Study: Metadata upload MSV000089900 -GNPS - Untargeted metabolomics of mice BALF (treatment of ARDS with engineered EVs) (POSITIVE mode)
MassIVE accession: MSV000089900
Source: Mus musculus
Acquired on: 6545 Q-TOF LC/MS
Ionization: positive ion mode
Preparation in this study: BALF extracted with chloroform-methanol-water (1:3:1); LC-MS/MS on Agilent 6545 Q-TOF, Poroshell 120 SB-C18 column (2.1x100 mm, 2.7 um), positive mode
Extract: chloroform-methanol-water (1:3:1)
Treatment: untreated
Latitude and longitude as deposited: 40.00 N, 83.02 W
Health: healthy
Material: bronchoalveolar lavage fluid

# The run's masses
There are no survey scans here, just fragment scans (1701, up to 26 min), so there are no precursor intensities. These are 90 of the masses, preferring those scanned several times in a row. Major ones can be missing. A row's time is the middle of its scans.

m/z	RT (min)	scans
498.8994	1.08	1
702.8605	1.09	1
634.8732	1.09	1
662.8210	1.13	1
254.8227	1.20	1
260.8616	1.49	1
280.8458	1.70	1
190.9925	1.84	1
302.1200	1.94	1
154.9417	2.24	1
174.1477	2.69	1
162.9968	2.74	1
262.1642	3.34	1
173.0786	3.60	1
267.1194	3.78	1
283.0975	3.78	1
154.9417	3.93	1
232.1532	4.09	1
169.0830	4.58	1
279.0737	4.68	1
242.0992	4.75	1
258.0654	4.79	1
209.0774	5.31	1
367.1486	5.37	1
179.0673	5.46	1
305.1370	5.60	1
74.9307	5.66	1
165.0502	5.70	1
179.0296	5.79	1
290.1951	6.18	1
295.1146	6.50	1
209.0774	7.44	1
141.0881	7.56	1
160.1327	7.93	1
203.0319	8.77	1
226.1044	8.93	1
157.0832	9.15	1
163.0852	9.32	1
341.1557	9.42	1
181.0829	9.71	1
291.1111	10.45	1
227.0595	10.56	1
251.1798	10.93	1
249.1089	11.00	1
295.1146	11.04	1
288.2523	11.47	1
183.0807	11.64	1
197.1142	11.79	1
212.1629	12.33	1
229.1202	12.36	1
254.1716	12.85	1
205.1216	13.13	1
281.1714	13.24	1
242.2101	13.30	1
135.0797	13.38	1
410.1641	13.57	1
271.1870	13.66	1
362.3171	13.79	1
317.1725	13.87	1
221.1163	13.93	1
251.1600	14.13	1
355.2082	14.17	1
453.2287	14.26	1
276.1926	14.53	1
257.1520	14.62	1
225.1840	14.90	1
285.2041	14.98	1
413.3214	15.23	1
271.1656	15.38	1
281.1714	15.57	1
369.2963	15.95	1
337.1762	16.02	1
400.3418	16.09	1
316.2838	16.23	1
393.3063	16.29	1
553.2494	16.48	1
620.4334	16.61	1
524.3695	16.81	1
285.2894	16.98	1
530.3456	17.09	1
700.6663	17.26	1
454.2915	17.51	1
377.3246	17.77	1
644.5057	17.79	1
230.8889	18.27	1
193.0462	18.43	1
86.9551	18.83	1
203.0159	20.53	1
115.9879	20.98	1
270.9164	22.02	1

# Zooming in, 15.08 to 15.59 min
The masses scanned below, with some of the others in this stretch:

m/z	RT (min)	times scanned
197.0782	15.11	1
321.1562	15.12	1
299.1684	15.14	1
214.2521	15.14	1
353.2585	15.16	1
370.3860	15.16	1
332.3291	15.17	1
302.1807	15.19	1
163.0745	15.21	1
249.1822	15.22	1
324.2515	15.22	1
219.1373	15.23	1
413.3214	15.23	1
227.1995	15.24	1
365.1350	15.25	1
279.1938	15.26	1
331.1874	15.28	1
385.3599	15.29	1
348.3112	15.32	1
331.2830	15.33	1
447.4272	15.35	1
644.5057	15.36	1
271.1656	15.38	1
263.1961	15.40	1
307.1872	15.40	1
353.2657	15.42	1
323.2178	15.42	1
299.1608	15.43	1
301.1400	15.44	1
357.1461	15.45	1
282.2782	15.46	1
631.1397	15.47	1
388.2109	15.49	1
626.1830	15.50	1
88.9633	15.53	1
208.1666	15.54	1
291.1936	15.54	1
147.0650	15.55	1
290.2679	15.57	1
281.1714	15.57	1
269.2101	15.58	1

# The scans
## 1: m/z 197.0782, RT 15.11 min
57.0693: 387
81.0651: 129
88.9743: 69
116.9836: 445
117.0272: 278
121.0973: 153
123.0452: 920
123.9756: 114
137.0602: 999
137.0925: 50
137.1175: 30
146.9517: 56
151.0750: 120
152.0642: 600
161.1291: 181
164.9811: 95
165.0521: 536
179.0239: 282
Neutral losses: CH4O to 165.0521. No confident formula. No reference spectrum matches.

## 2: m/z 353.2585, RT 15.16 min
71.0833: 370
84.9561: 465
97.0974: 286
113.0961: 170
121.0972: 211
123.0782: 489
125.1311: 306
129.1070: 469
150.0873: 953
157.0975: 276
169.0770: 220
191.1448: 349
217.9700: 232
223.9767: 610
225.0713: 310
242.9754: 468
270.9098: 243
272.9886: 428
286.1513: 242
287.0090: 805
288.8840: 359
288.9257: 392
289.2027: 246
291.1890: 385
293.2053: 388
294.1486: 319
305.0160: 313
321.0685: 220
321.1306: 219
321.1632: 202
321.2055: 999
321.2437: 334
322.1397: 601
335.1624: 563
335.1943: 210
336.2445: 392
No confident formula. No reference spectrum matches.

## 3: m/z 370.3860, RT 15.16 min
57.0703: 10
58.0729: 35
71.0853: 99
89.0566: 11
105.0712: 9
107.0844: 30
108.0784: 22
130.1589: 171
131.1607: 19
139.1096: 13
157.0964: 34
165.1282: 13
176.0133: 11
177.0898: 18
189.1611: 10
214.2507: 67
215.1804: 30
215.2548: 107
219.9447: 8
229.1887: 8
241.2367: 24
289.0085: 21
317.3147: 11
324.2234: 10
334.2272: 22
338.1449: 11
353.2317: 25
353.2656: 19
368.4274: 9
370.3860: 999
No confident formula. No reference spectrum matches.

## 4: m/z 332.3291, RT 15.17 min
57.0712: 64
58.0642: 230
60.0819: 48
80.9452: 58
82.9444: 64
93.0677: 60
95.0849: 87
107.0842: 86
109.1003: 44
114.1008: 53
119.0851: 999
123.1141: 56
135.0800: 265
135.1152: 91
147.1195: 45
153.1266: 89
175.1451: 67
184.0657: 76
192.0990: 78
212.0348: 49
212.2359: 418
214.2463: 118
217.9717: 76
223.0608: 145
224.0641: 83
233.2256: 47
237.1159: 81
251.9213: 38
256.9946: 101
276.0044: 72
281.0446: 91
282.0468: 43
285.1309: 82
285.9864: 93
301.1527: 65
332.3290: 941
Likely Benzyl-dimethyl-tetradecylammonium, CCCCCCCCCCCCCC[N+](C)(C)Cc1ccccc1 or a close isomer (C23H42N, [M]+). Estimated probability 0.89.
Peak formulas, by exact mass: 58.0642 C3H8N+; 95.0849 C7H11+; 107.0842 C8H11+; 109.1003 C8H13+; 119.0851 C9H11+; 212.2359 C14H30N+; 233.2256 C17H29+; 332.3290 C23H42N+ precursor
Structure candidates for C23H42N [M]+, most likely first: Benzyl-dimethyl-tetradecylammonium, CCCCCCCCCCCCCC[N+](C)(C)Cc1ccccc1 (10%); dodecyl-[(3-ethylphenyl)methyl]-dimethylazanium, CCCCCCCCCCCC[N+](C)(C)Cc1cccc(CC)c1 (10%); dodecyl-[(4-ethylphenyl)methyl]-dimethylazanium, CCCCCCCCCCCC[N+](C)(C)Cc1ccc(CC)cc1 (5%); other (75%)

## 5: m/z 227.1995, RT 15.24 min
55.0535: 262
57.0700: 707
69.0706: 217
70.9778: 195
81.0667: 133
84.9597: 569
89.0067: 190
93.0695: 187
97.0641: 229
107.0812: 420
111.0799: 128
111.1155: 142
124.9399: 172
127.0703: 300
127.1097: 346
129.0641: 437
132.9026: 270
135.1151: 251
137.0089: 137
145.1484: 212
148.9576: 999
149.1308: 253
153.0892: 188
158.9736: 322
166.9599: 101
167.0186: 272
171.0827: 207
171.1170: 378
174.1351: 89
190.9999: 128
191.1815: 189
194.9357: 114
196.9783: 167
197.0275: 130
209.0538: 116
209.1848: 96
Tentative composition C14H27O2+. Some main peaks are unassigned, so the spectrum may be mixed.

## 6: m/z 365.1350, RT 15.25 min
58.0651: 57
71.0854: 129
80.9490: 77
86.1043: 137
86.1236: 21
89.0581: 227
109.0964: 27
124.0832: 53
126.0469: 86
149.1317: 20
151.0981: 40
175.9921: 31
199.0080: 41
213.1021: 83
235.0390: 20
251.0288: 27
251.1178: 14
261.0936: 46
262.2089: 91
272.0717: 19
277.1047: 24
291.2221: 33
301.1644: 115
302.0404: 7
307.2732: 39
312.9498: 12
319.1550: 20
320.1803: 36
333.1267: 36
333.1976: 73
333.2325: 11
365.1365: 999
No confident formula. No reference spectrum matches.

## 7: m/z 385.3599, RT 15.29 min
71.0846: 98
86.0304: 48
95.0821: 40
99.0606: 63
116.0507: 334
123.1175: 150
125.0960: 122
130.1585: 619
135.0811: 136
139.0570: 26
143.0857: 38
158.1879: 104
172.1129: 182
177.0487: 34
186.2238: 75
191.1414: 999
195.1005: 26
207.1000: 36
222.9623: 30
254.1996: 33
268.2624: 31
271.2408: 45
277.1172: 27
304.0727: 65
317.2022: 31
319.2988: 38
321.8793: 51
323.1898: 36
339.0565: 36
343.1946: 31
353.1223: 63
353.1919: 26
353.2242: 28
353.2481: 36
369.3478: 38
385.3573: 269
No confident formula. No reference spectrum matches.

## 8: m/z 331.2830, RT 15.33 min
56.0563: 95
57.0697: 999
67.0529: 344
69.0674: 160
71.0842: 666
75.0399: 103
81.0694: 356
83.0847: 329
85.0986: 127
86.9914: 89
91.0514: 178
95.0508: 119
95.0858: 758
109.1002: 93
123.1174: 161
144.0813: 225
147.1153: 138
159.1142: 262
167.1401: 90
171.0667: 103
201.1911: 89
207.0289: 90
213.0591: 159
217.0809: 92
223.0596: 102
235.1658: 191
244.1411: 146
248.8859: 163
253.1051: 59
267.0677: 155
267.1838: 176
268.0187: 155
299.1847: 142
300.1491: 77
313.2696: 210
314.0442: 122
Ion formula C19H39O4+; adduct and structure open.

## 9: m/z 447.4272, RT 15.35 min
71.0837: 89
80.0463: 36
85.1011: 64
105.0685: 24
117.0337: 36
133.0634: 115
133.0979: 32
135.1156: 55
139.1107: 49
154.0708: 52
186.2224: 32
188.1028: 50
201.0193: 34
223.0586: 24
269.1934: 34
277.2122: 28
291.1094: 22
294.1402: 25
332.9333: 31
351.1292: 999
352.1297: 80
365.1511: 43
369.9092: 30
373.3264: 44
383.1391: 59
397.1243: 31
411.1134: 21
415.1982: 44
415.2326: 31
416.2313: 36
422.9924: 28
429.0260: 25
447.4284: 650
No confident formula. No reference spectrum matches.

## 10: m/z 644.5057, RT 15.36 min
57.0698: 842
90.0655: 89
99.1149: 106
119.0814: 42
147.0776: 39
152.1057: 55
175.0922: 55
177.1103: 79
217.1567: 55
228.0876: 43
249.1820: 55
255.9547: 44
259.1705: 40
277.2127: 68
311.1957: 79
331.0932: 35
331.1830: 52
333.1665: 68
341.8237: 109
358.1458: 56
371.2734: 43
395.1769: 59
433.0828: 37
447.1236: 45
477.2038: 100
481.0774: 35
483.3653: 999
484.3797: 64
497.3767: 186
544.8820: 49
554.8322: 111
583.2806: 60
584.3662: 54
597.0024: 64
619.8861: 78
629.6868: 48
Tentative composition C36H70NO8+. Estimated probability 0.83.
Peak formulas, by exact mass: 57.0698 C4H9+; 152.1057 C9H14NO+; 217.1567 C15H21O+; 333.1665 C19H25O5+; 483.3653 C28H51O6+

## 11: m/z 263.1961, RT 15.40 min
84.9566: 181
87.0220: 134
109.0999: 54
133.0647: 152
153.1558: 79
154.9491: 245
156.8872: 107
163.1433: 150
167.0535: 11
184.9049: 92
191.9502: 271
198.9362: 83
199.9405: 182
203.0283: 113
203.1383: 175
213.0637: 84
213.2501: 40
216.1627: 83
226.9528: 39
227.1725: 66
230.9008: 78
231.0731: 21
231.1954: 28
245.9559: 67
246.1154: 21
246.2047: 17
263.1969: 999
Tentative composition C15H28NaO2+. This ion alone may not settle the call.

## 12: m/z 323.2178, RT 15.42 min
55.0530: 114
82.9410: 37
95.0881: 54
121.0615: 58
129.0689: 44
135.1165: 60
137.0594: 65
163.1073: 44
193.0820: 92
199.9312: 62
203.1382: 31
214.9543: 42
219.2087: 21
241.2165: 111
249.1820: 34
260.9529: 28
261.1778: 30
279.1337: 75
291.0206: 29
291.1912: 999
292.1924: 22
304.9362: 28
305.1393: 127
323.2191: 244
Neutral losses: CH4O to 291.1912. No confident formula. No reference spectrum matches.

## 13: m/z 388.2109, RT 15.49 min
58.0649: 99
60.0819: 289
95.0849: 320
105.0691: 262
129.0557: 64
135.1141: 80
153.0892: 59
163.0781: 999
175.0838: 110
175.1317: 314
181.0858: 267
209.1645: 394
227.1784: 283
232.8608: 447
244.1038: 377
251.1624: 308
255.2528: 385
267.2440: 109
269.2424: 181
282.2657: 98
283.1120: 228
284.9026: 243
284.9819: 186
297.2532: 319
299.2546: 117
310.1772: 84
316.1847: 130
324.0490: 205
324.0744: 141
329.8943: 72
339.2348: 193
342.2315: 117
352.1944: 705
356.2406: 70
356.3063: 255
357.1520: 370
Tentative composition C22H30NO5+. Some main peaks are unassigned, so the spectrum may be mixed.

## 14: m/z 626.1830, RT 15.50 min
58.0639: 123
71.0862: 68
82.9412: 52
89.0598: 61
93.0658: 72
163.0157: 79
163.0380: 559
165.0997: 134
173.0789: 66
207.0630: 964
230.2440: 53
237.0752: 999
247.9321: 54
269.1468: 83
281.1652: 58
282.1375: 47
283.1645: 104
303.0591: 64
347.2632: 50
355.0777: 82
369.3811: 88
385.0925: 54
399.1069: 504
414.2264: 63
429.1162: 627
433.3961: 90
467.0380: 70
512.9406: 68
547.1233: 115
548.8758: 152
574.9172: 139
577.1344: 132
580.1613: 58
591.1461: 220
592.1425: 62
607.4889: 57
Likely formula C31H28O13 ([M+NH4]+, ion C31H32NO13+). Estimated probability 0.88.
Peak formulas, by exact mass: 71.0862 C5H11+; 89.0598 C4H9O2+; 163.0380 C9H7O3+; 207.0630 C11H11O4+; 237.0752 C12H13O5+; 355.0777 C19H15O7+; 399.1069 C21H19O8+; 429.1162 C22H21O9+; 547.1233 C29H23O11+; 577.1344 C30H25O12+; 591.1461 C31H27O12+; 592.1425 C30H26NO12+
Structure candidates for C31H28O13 [M+NH4]+, most likely first: COC(=O)c1ccc(C(=O)OCCOC(=O)c2ccc(C(=O)OCCOC(=O)c3ccc(C(=O)OCCO)cc3)cc2)cc1 (in silico) (15%); other (85%)

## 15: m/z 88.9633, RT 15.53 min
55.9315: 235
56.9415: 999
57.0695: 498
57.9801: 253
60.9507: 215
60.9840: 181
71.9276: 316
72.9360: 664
Reads as inorganic or metal-containing ion. Estimated probability 0.80.

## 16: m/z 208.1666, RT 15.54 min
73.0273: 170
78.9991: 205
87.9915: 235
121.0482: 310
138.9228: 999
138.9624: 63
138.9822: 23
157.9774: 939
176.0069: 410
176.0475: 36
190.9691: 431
Ion formula C11H23NNaO+; adduct and structure open. This ion alone may not settle the call. Some main peaks are unassigned, so the spectrum may be mixed.

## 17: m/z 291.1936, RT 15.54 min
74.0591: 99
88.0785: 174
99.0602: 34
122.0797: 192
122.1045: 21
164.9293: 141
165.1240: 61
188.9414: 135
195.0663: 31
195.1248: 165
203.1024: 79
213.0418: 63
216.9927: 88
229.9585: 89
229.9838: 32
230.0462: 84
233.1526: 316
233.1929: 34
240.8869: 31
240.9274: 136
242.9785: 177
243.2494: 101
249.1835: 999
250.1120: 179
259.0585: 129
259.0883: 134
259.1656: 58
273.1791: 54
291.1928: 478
Tentative composition C16H28NaO3+. This ion alone may not settle the call.

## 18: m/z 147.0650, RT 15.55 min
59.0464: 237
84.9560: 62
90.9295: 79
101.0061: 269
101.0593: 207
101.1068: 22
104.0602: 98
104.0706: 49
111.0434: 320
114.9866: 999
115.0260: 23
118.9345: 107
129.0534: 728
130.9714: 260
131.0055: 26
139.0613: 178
Likely formula C6H10O4 ([M+H]+, ion C6H11O4+).

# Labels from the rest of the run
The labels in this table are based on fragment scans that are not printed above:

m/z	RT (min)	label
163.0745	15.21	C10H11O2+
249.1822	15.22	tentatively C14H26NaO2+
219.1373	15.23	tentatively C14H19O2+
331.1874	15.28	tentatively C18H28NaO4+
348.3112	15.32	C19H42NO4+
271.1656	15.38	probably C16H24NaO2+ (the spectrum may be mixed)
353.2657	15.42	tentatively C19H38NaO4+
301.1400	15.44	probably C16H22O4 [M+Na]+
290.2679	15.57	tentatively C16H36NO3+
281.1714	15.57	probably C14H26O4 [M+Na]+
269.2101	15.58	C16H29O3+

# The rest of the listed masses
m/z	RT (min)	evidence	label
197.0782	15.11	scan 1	not assigned
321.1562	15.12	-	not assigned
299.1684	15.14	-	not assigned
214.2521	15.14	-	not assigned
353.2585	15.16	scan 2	not assigned
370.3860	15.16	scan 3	not assigned
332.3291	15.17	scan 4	likely Benzyl-dimethyl-tetradecylammonium or an isomer, C23H42N [M]+, usually a lab contaminant
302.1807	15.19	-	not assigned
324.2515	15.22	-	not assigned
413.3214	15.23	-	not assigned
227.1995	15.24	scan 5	tentatively C14H27O2+ (the spectrum may be mixed)
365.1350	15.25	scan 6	not assigned
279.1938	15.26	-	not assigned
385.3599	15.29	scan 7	not assigned
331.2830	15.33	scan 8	probably C19H39O4+
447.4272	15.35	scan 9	not assigned
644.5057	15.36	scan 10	tentatively C36H70NO8+
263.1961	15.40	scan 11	tentatively C15H28NaO2+
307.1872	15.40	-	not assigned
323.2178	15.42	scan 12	not assigned
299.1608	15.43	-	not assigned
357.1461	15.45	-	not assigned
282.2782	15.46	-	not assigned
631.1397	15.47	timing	probably [M+Na]+ of the molecule that gives 626.1830 (C31H28O13)
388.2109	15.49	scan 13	tentatively C22H30NO5+ (the spectrum may be mixed)
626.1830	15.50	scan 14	probably C31H28O13 [M+NH4]+
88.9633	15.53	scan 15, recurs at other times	probably an inorganic or metal-containing ion (perhaps background, or a peak's tail)
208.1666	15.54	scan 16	probably C11H23NNaO+ (the spectrum may be mixed)
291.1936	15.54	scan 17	tentatively C16H28NaO3+
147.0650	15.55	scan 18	probably C6H10O4 [M+H]+

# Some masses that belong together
- At 15.50 min, 2 masses probably come from one molecule, C31H28O13: 626.1830 [M+NH4]+ and 631.1397 [M+Na]+.